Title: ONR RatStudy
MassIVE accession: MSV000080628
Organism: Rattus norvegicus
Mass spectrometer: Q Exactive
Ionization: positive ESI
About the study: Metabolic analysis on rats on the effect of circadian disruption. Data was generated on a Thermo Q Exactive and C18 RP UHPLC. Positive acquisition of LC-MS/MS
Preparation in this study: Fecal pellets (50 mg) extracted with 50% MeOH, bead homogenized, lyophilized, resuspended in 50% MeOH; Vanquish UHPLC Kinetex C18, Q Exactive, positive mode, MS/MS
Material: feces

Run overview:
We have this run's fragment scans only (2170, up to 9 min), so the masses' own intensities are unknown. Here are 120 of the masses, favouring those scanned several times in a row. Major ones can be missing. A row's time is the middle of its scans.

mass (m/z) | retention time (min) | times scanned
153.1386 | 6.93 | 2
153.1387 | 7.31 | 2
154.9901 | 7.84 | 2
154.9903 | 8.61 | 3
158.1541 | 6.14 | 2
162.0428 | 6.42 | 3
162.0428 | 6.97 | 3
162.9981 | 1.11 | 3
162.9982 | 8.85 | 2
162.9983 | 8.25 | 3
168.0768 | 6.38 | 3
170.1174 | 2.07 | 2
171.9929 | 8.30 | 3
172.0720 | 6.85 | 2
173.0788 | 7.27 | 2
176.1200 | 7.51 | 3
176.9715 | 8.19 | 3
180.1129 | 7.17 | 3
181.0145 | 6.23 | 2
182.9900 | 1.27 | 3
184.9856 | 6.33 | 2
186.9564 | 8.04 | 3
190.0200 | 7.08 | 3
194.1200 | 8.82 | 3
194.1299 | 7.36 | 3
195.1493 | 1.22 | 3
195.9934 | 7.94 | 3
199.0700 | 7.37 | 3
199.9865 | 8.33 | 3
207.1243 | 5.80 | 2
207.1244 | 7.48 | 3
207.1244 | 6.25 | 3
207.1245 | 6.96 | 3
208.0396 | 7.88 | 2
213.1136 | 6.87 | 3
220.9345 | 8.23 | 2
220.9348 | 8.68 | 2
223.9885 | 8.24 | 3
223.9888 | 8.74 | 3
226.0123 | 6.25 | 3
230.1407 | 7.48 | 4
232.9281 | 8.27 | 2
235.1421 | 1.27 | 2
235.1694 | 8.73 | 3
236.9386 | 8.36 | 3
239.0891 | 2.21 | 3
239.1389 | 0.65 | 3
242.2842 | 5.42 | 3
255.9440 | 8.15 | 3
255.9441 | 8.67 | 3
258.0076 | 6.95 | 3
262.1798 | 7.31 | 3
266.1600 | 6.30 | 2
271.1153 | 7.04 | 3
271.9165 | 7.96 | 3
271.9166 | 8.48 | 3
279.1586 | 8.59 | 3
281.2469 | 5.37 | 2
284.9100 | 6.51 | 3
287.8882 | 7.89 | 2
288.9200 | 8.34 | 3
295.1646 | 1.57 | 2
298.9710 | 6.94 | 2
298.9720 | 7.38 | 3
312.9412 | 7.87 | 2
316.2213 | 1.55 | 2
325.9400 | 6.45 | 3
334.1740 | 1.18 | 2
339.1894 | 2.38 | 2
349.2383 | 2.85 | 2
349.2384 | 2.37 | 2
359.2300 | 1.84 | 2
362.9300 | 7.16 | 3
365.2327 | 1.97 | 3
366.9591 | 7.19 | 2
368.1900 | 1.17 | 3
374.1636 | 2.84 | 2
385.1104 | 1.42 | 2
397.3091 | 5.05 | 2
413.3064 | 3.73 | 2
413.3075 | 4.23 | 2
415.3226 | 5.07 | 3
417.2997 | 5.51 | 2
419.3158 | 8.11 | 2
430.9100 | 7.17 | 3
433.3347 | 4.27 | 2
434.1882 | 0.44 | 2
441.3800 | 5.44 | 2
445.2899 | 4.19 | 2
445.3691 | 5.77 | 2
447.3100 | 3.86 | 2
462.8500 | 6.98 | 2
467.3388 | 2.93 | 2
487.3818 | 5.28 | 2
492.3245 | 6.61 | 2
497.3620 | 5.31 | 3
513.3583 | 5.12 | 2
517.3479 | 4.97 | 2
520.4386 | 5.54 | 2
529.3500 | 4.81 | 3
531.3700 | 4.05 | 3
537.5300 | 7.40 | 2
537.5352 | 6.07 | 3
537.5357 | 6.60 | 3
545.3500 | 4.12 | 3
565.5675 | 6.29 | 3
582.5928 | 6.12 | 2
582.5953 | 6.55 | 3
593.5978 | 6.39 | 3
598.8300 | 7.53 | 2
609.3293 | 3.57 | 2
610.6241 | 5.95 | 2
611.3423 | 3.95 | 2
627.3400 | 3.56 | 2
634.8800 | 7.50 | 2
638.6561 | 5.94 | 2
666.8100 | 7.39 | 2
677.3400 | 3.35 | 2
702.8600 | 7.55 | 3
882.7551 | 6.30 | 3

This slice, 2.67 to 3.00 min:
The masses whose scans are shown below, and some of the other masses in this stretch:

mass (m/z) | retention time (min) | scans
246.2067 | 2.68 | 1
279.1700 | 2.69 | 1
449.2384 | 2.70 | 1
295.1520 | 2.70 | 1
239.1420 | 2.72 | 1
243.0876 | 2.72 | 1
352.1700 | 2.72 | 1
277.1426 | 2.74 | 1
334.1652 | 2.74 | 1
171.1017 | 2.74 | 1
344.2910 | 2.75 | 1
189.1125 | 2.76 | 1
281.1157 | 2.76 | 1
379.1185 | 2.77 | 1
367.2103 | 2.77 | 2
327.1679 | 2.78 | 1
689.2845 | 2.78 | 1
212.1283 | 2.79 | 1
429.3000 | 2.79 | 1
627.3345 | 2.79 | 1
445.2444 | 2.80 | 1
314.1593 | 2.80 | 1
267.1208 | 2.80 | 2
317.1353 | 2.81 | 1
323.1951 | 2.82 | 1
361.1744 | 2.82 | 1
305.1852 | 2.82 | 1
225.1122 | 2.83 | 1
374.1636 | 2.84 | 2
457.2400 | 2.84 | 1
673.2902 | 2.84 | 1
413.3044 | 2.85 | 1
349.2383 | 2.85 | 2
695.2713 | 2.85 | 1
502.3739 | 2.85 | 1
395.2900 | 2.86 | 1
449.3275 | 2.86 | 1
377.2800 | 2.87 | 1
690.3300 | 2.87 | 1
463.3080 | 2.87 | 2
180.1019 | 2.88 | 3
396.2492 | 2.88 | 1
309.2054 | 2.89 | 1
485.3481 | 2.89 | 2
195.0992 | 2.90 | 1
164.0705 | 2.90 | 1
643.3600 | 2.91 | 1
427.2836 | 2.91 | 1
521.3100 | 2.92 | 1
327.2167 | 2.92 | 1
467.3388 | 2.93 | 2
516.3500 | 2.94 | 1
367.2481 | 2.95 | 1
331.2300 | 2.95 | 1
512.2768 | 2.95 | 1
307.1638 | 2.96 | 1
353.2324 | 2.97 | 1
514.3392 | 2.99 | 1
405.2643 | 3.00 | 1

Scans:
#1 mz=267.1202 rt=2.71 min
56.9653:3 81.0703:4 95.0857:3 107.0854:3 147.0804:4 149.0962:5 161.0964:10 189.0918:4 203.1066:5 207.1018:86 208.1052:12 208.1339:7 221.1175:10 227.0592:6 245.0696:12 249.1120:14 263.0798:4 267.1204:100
Best ion formula, uncertain: C12H20NaO5+. This scan alone may not settle the call. Confidence 0.79.
Peaks: 267.1204 precursor; 207.1018 C12H15O3+; 189.0918 C12H13O2+; 161.0964 C11H13O+; 149.0962 C10H13O+; 147.0804 C10H11O+; 81.0703 C6H9+ loss of C6H11NaO5

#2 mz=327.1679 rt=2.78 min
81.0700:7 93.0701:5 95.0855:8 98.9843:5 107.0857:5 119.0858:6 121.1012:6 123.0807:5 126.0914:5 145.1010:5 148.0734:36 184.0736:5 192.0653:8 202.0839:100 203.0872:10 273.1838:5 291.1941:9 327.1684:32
Ion formula C17H24N2NaO3+; adduct and structure open. Another ion of the same compound would help confirm this. Confidence 0.90.
Peaks: 327.1684 precursor; 202.0839 C10H13NNaO2+ loss of C7H11NO; 192.0653 C10H10NO3+ loss of C7H14NNa; 148.0734 C7H11NNaO+ loss of C10H13NO2; 145.1010 C11H13+ loss of C6H11N2NaO3; 126.0914 C7H12NO+; 123.0807 C8H11O+; 121.1012 C9H13+; 119.0858 C9H11+; 107.0857 C8H11+; 95.0855 C7H11+; 93.0701 C7H9+; 81.0700 C6H9+

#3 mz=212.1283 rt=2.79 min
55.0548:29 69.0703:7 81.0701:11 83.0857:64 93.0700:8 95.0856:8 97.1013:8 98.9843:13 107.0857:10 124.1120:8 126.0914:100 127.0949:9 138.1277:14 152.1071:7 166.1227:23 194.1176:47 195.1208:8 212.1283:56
Likely formula C11H17NO3 ([M+H]+, ion C11H18NO3+). Confidence 0.84.
Peaks: 212.1283 precursor; 194.1176 C11H16NO2+ loss of H2O; 166.1227 C10H16NO+ loss of CH2O2; 152.1071 C9H14NO+ loss of C2H4O2; 138.1277 C9H16N+ loss of C2H2O3; 126.0914 C7H12NO+ loss of C4H6O2; 124.1120 C8H14N+ loss of C3H4O3; 107.0857 C8H11+ loss of C3H7NO3; 97.1013 C7H13+ loss of C4H5NO3; 95.0856 C7H11+ loss of C4H7NO3; 93.0700 C7H9+ loss of C4H9NO3; 83.0857 C6H11+ loss of C5H7NO3; 81.0701 C6H9+ loss of C5H9NO3; 69.0703 C5H9+ loss of C6H9NO3; 55.0548 C4H7+ loss of C7H11NO3

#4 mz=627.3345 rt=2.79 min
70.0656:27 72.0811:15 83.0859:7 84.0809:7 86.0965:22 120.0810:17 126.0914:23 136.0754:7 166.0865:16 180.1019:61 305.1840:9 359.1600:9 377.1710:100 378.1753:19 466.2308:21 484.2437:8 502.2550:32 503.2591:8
Likely formula C33H46N4O8 ([M+H]+, ion C33H47N4O8+). Confidence 0.94. Class: Tetrapyrroles and derivatives.
Peaks: 502.2550 C26H36N3O7+ loss of C7H11NO; 484.2437 C26H34N3O6+ loss of C7H13NO2; 466.2308 C23H34N2O8+•; 377.1710 C19H25N2O6+; 359.1600 C19H23N2O5+; 180.1019 C10H14NO2+; 166.0865 C9H12NO2+; 136.0754 C8H10NO+; 126.0914 C7H12NO+; 120.0810 C8H10N+; 86.0965 C5H12N+; 84.0809 C5H10N+; 83.0859 C6H11+; 72.0811 C4H10N+; 70.0656 C4H8N+

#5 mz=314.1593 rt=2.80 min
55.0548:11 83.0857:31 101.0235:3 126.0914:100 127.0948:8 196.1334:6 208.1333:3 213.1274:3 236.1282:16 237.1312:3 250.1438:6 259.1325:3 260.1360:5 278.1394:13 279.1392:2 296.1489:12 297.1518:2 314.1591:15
Ion formula C15H24NO6+; adduct and structure open. Confidence 0.97.
Peaks: 314.1591 precursor; 296.1489 C15H22NO5+ loss of H2O; 278.1394 C15H20NO4+ loss of 2 H2O; 250.1438 C14H20NO3+ loss of CH2O2 + H2O; 236.1282 C13H18NO3+ loss of C2H6O3; 196.1334 C11H18NO2+ loss of C4H6O4; 126.0914 C7H12NO+ loss of C8H12O5; 83.0857 C6H11+; 55.0548 C4H7+

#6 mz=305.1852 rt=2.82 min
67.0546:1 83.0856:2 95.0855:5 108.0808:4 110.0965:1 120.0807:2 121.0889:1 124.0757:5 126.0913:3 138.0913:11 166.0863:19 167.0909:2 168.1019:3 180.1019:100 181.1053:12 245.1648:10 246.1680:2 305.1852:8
Ion formula C17H25N2O3+; adduct and structure open. Confidence 0.98.
Peaks: 305.1852 precursor; 245.1648 C15H21N2O+ loss of C2H4O2; 180.1019 C10H14NO2+ loss of C7H11NO; 166.0863 C9H12NO2+ loss of C8H13NO; 138.0913 C8H12NO+ loss of C9H13NO2; 124.0757 C7H10NO+ loss of C10H15NO2; 108.0808 C7H10N+ loss of C10H15NO3; 95.0855 C7H11+

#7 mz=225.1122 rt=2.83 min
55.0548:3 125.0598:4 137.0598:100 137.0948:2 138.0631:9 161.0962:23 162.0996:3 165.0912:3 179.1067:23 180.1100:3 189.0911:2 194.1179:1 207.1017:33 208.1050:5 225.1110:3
Likely formula C12H16O4 ([M+H]+, ion C12H17O4+). Confidence 0.97.
Peaks: 225.1110 precursor; 207.1017 C12H15O3+ loss of H2O; 179.1067 C11H15O2+ loss of CH2O2; 161.0962 C11H13O+ loss of CH2O2 + H2O; 137.0598 C8H9O2+ loss of C4H8O2

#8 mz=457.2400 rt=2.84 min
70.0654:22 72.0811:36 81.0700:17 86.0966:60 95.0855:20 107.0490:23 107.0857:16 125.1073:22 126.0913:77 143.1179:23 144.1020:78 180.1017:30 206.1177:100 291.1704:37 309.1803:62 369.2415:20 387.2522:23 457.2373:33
Best ion formula, uncertain: C19H33N6O7+. This spectrum alone may not be enough to confirm it. Confidence 0.54.
Peaks: 457.2373 precursor; 309.1803 C16H25N2O4+ loss of C3H8N4O3; 291.1704 C16H23N2O3+ loss of C3H10N4O4; 206.1177 C12H16NO2+; 180.1017 C10H14NO2+; 144.1020 C7H14NO2+; 143.1179 C7H15N2O+; 126.0913 C7H12NO+; 125.1073 C7H13N2+; 107.0857 C8H11+; 107.0490 C7H7O+; 95.0855 C7H11+; 86.0966 C5H12N+; 81.0700 C6H9+; 72.0811 C4H10N+; 70.0654 C4H8N+

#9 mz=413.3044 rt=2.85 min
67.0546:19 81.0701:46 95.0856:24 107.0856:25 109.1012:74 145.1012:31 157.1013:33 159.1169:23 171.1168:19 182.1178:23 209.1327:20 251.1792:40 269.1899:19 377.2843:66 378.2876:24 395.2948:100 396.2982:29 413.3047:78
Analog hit: 5beta-Bufol | CC(CCCC(C)(O)CO)C1CCC2C3C(O)CC4CC(O)CCC4(C)C3CC(O)C12C | [M+H-2H2O]+ | delta -4.0313 | -H4. Ion formula C27H41O3+. The formula is firmer than the structure.
Peaks: 413.3047 precursor; 395.2948 C27H39O2+ loss of H2O; 377.2843 C27H37O+ loss of 2 H2O; 269.1899 C19H25O+ loss of C8H16O2; 251.1792 C19H23+ loss of C8H18O3; 209.1327 C16H17+; 171.1168 C13H15+; 159.1169 C12H15+; 157.1013 C12H13+; 145.1012 C11H13+; 109.1012 C8H13+; 107.0856 C8H11+; 95.0856 C7H11+

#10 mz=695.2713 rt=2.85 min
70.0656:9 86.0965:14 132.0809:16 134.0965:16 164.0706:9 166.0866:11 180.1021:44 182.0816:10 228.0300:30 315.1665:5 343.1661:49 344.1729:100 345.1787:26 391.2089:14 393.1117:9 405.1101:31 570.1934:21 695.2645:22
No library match. Formula: undetermined. Low-mass fragments fit 134.0965 C9H12N+, 132.0809 C9H10N+, 86.0965 C5H12N+, 70.0656 C4H8N+.

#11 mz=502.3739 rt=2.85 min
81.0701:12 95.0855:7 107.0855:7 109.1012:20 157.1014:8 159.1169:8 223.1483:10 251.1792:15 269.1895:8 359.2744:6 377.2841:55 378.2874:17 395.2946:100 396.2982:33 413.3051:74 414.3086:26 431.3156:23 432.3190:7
Likely formula C27H48O7 ([M+NH4]+, ion C27H52NO7+).

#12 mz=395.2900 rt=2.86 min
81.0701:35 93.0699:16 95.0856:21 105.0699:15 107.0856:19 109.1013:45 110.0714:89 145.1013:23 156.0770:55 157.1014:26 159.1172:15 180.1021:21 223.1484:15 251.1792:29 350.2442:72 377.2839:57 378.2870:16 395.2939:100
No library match. Formula: undetermined. Low-mass fragments fit 159.1172 C12H15+, 157.1014 C12H13+, 145.1013 C11H13+, 109.1013 C8H13+, 107.0856 C8H11+, 105.0699 C8H9+, 95.0856 C7H11+, 93.0699 C7H9+, 81.0701 C6H9+.

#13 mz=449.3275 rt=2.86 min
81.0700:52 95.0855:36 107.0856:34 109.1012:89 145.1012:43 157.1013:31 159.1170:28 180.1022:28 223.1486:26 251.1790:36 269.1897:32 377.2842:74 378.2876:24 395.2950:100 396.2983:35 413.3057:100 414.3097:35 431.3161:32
Appears at about the same time as scan 11, and the two masses fit one molecule, C27H48O7, as [M+NH4]+ there and [M+H-2H2O]+ here. So this ion is probably C27H45O5+.
Peaks: 431.3161 C27H43O4+ loss of H2O; 413.3057 C27H41O3+ loss of 2 H2O; 395.2950 C27H39O2+ loss of 3 H2O; 377.2842 C27H37O+; 223.1486 C17H19+; 159.1170 C12H15+; 157.1013 C12H13+; 145.1012 C11H13+; 109.1012 C8H13+; 107.0856 C8H11+; 95.0855 C7H11+; 81.0700 C6H9+

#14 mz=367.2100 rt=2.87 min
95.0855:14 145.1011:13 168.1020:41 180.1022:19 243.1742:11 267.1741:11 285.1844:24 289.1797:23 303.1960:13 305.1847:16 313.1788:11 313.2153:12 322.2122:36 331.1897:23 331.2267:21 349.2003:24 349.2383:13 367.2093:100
Likely formula C20H30O6 ([M+H]+, ion C20H31O6+). This scan alone may not settle the call. Confidence 0.73.
Peaks: 367.2093 precursor; 349.2003 C20H29O5+ loss of H2O; 331.1897 C20H27O4+ loss of 2 H2O; 322.2122 C19H30O4+•; 313.1788 C20H25O3+ loss of 3 H2O; 303.1960 C19H27O3+ loss of CH2O2 + H2O; 289.1797 C18H25O3+ loss of C2H6O3; 285.1844 C19H25O2+; 267.1741 C19H23O+; 243.1742 C17H23O+ loss of C3H8O5; 145.1011 C11H13+; 95.0855 C7H11+

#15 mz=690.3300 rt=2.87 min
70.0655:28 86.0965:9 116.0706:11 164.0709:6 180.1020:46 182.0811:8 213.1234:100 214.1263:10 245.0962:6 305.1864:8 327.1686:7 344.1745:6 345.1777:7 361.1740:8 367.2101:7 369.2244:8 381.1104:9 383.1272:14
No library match. Formula: undetermined. Low-mass fragments fit 116.0706 C5H10NO2+, 86.0965 C5H12N+, 70.0655 C4H8N+.

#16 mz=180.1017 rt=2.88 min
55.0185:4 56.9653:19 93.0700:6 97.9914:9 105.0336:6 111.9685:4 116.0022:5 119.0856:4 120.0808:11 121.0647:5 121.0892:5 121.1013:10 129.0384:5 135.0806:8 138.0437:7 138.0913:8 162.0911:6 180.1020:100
Ion formula C10H14NO2+; adduct and structure open. May be an in-source fragment. Confidence 0.99.
Peaks: 180.1020 precursor; 162.0911 C10H12NO+ loss of H2O; 138.0913 C8H12NO+ loss of C2H2O; 135.0806 C9H11O+ loss of CH3NO; 121.1013 C9H13+ loss of CHNO2; 121.0892 C8H11N+•; 121.0647 C8H9O+ loss of C2H5NO; 120.0808 C8H10N+ loss of C2H4O2; 119.0856 C9H11+ loss of CH3NO2; 105.0336 C7H5O+ loss of C3H9NO; 93.0700 C7H9+ loss of C3H5NO2; 55.0185 C3H3O+ loss of C7H11NO

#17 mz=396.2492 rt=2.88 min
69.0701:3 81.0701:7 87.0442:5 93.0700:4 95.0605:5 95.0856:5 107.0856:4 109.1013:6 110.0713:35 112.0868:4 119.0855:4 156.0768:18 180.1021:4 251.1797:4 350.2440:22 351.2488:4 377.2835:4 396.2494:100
Likely formula C20H33N3O5 ([M+H]+, ion C20H34N3O5+). Confidence 0.90. Class: Carboxylic acids and derivatives.
Peaks: 396.2494 precursor; 350.2440 C19H32N3O3+ loss of CH2O2; 251.1797 C19H23+; 180.1021 C10H14NO2+; 156.0768 C6H10N3O2+; 119.0855 C9H11+; 112.0868 C5H10N3+; 110.0713 C5H8N3+; 109.1013 C8H13+; 107.0856 C8H11+; 95.0856 C7H11+; 95.0605 C5H7N2+; 93.0700 C7H9+; 87.0442 C4H7O2+; 81.0701 C6H9+; 69.0701 C5H9+
Structure candidates for C20H33N3O5 [M+H]+, most likely first: O=C(O)CCCCCCCCCCCCC(=O)NC(Cc1cnc[nH]1)C(=O)O (in silico) 15%; CCCCCCCCCCOC(=O)CCC(=O)NC(Cc1cnc[nH]1)C(=O)O (in silico) 3%; other 82%

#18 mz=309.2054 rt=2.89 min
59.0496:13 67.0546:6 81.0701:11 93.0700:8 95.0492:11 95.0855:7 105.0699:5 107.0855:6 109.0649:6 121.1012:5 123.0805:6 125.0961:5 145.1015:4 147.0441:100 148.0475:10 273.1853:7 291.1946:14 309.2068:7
Ion formula C18H29O4+; adduct and structure open. Confidence 1.00.
Peaks: 309.2068 precursor; 291.1946 C18H27O3+ loss of H2O; 273.1853 C18H25O2+ loss of 2 H2O; 147.0441 C9H7O2+; 145.1015 C11H13+ loss of C7H16O4; 125.0961 C8H13O+ loss of C10H16O3; 123.0805 C8H11O+ loss of C10H18O3; 121.1012 C9H13+ loss of C9H16O4; 109.0649 C7H9O+; 107.0855 C8H11+; 105.0699 C8H9+; 95.0855 C7H11+; 95.0492 C6H7O+; 93.0700 C7H9+; 81.0701 C6H9+; 67.0546 C5H7+; 59.0496 C3H7O+

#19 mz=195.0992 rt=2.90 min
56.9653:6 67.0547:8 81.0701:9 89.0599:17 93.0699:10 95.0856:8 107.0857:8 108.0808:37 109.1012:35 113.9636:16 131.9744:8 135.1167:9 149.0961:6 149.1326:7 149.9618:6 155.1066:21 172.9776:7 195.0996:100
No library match. Formula: undetermined. Low-mass fragments fit 109.1012 C8H13+, 95.0856 C7H11+, 89.0599 C4H9O2+, 81.0701 C6H9+, 67.0547 C5H7+.

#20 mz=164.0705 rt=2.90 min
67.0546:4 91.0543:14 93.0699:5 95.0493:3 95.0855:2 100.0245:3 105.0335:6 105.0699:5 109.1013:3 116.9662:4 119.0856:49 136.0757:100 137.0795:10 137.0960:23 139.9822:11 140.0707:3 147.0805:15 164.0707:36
Ion formula C9H10NO2+; adduct and structure open. Confidence 1.00.
Peaks: 164.0707 precursor; 136.0757 C8H10NO+ loss of CO; 105.0699 C8H9+ loss of CHNO2; 105.0335 C7H5O+ loss of C2H5NO; 93.0699 C7H9+ loss of C2HNO2; 91.0543 C7H7+ loss of C2H3NO2
Structure candidates for C9H11NO3 [M+H-H2O]+, most likely first: Tyrosine, NC(Cc1ccc(O)cc1)C(=O)O 15%; other 85%

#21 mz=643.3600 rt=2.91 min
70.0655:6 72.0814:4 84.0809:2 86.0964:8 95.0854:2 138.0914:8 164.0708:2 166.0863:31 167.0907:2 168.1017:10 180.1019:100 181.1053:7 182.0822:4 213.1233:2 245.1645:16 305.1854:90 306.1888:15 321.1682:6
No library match. Formula: undetermined. Low-mass fragments fit 86.0964 C5H12N+, 70.0655 C4H8N+.

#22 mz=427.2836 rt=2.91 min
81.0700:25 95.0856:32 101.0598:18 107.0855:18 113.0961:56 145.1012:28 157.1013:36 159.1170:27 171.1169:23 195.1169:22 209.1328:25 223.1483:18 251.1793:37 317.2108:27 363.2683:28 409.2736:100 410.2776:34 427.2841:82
Ion formula C27H39O4+; adduct and structure open. Confidence 1.00. Class: Steroids and steroid derivatives.
Peaks: 427.2841 precursor; 409.2736 C27H37O3+ loss of H2O; 363.2683 C26H35O+ loss of CH2O2 + H2O; 317.2108 C20H29O3+ loss of C7H10O; 251.1793 C19H23+ loss of C8H16O4; 223.1483 C17H19+; 209.1328 C16H17+; 195.1169 C15H15+; 171.1169 C13H15+; 159.1170 C12H15+; 157.1013 C12H13+; 145.1012 C11H13+; 113.0961 C7H13O+; 107.0855 C8H11+; 101.0598 C5H9O2+; 95.0856 C7H11+; 81.0700 C6H9+

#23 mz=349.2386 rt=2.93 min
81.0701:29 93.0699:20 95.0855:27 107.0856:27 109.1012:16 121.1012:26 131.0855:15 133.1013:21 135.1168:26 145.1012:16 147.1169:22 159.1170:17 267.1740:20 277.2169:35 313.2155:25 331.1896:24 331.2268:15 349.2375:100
Best ion formula, uncertain: C21H33O4+. Confidence 0.82.
Peaks: 349.2375 precursor; 331.2268 C21H31O3+ loss of H2O; 313.2155 C21H29O2+ loss of 2 H2O; 277.2169 C18H29O2+ loss of C3H4O2; 267.1740 C19H23O+; 159.1170 C12H15+ loss of C9H18O4; 147.1169 C11H15+; 145.1012 C11H13+; 135.1168 C10H15+; 133.1013 C10H13+; 131.0855 C10H11+; 121.1012 C9H13+; 109.1012 C8H13+; 107.0856 C8H11+; 95.0855 C7H11+; 93.0699 C7H9+; 81.0701 C6H9+

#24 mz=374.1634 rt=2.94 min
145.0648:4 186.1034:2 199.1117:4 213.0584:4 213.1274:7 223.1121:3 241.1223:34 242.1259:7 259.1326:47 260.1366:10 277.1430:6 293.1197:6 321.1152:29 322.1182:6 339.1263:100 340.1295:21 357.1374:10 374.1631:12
Likely formula C17H24O6S ([M+NH4]+, ion C17H28NO6S+). Confidence 0.97.
Peaks: 374.1631 precursor; 357.1374 C17H25O6S+ loss of NH3; 339.1263 C17H23O5S+ loss of H2O + NH3; 321.1152 C17H21O4S+ loss of 2 H2O + NH3; 293.1197 C16H21O3S+; 277.1430 C16H21O4+; 259.1326 C16H19O3+; 241.1223 C16H17O2+; 213.1274 C15H17O+; 199.1117 C14H15O+; 145.0648 C10H9O+

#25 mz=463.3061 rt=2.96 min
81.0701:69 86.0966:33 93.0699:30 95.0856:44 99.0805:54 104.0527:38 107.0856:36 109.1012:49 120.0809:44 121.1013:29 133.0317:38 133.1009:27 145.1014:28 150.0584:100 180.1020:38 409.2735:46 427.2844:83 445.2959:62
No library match. Formula: undetermined. Neutral losses: H2O to 445.2959, 2 H2O to 427.2844, 3 H2O to 409.2735. Low-mass fragments fit 145.1014 C11H13+, 133.1009 C10H13+, 121.1013 C9H13+, 120.0809 C8H10N+, 109.1012 C8H13+, 107.0856 C8H11+, 95.0856 C7H11+, 93.0699 C7H9+, 86.0966 C5H12N+, 81.0701 C6H9+.

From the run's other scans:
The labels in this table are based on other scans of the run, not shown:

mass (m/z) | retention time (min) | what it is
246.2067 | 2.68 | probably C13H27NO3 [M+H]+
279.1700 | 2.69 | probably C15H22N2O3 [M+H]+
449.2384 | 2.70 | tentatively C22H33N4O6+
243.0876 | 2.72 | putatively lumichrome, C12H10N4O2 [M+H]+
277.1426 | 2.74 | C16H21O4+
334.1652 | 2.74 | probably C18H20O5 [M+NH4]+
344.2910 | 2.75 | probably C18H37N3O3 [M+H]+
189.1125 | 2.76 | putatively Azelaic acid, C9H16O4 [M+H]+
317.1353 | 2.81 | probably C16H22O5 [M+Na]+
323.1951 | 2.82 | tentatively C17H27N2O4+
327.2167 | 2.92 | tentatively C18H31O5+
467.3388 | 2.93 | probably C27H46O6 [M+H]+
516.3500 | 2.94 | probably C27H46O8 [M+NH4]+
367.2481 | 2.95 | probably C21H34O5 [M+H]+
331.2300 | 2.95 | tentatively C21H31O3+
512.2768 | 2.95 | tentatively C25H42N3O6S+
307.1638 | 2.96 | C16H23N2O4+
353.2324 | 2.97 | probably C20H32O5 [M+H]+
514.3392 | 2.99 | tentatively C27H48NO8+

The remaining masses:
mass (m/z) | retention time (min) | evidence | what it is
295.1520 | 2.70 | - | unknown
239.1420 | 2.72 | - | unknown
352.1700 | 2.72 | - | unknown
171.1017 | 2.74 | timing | probably [M+H-H2O]+ of the molecule that gives 189.1125 (putatively Azelaic acid)
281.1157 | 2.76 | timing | probably [M+H-2H2O]+ of the molecule that gives 334.1652 (C18H20O5)
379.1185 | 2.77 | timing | probably [M+Na]+ of the molecule that gives 374.1636 (C17H24O6S)
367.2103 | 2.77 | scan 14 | probably C20H30O6 [M+H]+
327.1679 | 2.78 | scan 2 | probably C17H24N2NaO3+
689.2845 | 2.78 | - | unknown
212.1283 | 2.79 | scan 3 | probably C11H17NO3 [M+H]+
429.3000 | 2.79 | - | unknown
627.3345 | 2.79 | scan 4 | probably C33H46N4O8 [M+H]+
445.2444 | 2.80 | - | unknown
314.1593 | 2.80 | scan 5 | C15H24NO6+
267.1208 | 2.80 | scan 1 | tentatively C12H20NaO5+
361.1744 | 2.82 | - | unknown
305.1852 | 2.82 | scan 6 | C17H25N2O3+
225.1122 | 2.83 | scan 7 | probably C12H16O4 [M+H]+
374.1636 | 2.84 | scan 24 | probably C17H24O6S [M+NH4]+
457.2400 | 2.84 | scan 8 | tentatively C19H33N6O7+
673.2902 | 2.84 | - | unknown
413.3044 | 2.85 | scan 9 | C27H41O3+
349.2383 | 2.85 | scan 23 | tentatively C21H33O4+
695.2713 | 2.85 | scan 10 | unknown
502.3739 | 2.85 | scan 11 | probably C27H48O7 [M+NH4]+
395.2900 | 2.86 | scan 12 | unknown
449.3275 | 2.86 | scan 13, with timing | probably [M+H-2H2O]+ of the molecule that gives 502.3739 (C27H48O7)
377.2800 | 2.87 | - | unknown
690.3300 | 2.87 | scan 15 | unknown
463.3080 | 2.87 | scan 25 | unknown
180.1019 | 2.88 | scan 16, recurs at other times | C10H14NO2+ (perhaps background, or a peak's tail)
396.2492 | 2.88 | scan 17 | probably C20H33N3O5 [M+H]+
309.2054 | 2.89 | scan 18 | C18H29O4+
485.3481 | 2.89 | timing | probably [M+H]+ of the molecule that gives 502.3739 (C27H48O7)
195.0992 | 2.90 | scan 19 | unknown
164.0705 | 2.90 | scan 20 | C9H10NO2+
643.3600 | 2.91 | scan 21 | unknown
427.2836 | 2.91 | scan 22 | C27H39O4+
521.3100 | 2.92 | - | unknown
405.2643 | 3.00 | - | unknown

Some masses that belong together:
- At 2.74 min, 2 masses probably come from one molecule, C18H20O5: 334.1652 [M+NH4]+ and 281.1157 [M+H-2H2O]+.
- At 2.76 min, 2 masses probably come from one molecule, putatively Azelaic acid (C9H16O4): 189.1125 [M+H]+ and 171.1017 [M+H-H2O]+.
- At 2.84 min, 2 masses probably come from one molecule, C17H24O6S: 374.1636 [M+NH4]+ and 379.1185 [M+Na]+.
- At 2.85 min, 3 masses probably come from one molecule, C27H48O7: 502.3739 [M+NH4]+, 485.3481 [M+H]+ and 449.3275 [M+H-2H2O]+.